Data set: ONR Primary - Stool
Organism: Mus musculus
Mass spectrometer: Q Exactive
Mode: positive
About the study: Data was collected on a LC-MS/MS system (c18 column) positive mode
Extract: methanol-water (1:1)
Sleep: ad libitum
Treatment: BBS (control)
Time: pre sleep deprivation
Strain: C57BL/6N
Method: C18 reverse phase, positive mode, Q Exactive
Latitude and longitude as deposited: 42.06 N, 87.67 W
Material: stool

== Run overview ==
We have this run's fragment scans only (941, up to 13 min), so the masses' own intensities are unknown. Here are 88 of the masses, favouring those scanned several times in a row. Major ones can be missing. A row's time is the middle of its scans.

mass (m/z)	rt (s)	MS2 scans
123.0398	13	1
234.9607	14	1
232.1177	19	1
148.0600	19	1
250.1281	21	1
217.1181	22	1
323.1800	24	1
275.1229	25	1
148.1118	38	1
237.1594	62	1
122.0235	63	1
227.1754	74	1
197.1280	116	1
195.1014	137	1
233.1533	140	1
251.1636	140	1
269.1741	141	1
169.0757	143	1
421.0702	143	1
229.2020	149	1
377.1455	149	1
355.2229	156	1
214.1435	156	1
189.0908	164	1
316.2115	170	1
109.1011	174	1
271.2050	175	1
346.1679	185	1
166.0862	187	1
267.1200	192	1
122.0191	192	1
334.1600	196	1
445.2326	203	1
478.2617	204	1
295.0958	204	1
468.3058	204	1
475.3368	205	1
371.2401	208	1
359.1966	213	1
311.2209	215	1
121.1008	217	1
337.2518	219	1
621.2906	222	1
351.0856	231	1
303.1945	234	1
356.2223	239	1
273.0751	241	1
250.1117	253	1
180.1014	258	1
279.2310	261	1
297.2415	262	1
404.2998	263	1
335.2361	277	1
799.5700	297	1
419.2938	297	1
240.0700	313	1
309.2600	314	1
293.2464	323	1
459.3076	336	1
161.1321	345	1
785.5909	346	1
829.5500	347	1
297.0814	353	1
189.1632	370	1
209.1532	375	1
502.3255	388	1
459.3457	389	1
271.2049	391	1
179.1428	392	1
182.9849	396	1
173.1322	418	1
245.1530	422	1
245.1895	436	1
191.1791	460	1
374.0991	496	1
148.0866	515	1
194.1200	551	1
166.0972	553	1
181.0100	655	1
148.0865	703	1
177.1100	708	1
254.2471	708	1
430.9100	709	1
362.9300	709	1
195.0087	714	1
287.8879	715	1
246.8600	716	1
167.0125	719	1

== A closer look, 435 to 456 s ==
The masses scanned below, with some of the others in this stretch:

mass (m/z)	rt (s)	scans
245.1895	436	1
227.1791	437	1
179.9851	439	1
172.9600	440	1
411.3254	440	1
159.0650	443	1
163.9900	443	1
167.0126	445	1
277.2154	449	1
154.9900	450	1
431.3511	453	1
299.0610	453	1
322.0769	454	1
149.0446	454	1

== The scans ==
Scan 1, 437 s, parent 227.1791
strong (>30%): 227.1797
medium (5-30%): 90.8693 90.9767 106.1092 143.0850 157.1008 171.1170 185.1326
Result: Ion formula C17H23+; adduct and structure open.
Peak assignments: 227.1797 = C17H23+ (precursor) | 185.1326 = C14H17+ | 171.1170 = C13H15+ | 157.1008 = C12H13+ | 143.0850 = C11H11+

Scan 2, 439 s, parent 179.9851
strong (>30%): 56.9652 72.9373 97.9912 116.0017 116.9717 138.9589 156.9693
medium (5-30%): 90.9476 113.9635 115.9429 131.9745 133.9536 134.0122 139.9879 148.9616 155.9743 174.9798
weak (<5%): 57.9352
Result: Likely iron adduct ion: FeC5H6N3O+.

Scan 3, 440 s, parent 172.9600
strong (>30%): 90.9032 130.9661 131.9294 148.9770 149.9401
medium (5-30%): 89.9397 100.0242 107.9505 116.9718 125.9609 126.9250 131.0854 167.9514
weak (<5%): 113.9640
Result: Likely inorganic or metal-containing ion.

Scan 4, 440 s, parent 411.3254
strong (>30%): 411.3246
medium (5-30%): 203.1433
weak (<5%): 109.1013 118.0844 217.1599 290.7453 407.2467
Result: Ion formula probably C28H43O2+.
Chance of each structure for C28H42O2 [M+H]+: CCC(C)c1ccc(OC(CC2CCCCC2)OC2CC3CC2C2CCCC32)cc1 (11%) | CCC(C)c1ccc(OC(OC2CC3CC2C2CCCC32)C2(C)CCCCC2)cc1 (7%) | something else (82%)
Peak assignments: 411.3246 = C28H43O2+ (precursor) | 203.1433 = C14H19O+ | 109.1013 = C8H13+

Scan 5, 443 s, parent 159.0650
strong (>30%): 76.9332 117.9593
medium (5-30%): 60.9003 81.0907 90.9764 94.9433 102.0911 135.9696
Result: Likely inorganic or metal-containing ion.

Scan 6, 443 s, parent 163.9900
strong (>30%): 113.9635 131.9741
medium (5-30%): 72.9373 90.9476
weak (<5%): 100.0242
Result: Likely inorganic or metal-containing ion.

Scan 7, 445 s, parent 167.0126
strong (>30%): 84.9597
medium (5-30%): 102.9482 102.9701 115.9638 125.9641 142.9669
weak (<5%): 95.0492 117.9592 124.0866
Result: Likely inorganic or metal-containing ion.

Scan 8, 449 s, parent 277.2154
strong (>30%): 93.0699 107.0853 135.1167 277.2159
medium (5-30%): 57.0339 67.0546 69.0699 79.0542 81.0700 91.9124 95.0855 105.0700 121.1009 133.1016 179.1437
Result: Likely the lipid FA 18:3;O (C18H30O3, [M+H-H2O]+).
Peak assignments: 277.2159 = C18H29O2+ (precursor) | 179.1437 = C12H19O+ | 135.1167 = C10H15+ | 133.1016 = C10H13+ | 121.1009 = C9H13+ | 107.0853 = C8H11+ | 105.0700 = C8H9+ | 95.0855 = C7H11+ | 93.0699 = C7H9+ | 81.0700 = C6H9+ | 79.0542 = C6H7+ | 69.0699 = C5H9+ | 67.0546 = C5H7+ | 57.0339 = C3H5O+

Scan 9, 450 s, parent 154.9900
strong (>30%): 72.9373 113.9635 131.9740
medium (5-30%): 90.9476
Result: Likely inorganic or metal-containing ion.

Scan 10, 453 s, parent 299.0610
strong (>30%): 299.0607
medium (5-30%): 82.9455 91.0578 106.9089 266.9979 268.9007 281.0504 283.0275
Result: Likely siloxane background ion.

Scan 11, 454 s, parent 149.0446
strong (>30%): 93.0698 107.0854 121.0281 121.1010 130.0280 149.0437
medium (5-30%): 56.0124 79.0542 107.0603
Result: Small ions: 79.0542 C6H7+, 56.0124 C2H2NO+.

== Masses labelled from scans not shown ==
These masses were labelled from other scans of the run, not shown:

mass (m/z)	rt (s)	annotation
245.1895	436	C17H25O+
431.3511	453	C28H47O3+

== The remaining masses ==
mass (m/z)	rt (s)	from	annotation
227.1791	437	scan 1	C17H23+
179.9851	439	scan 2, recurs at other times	probably an iron adduct ion (perhaps background, or a peak's tail)
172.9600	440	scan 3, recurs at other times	probably an inorganic or metal-containing ion (perhaps background, or a peak's tail)
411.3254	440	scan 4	tentatively C28H43O2+
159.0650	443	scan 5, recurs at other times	probably an inorganic or metal-containing ion (perhaps background, or a peak's tail)
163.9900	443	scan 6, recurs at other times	probably an inorganic or metal-containing ion (perhaps background, or a peak's tail)
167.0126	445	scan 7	probably an inorganic or metal-containing ion
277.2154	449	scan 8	likely FA 18:3;O, C18H30O3 [M+H-H2O]+
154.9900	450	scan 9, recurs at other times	probably an inorganic or metal-containing ion (perhaps background, or a peak's tail)
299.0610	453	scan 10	probably a siloxane background ion
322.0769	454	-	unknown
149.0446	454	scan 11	unknown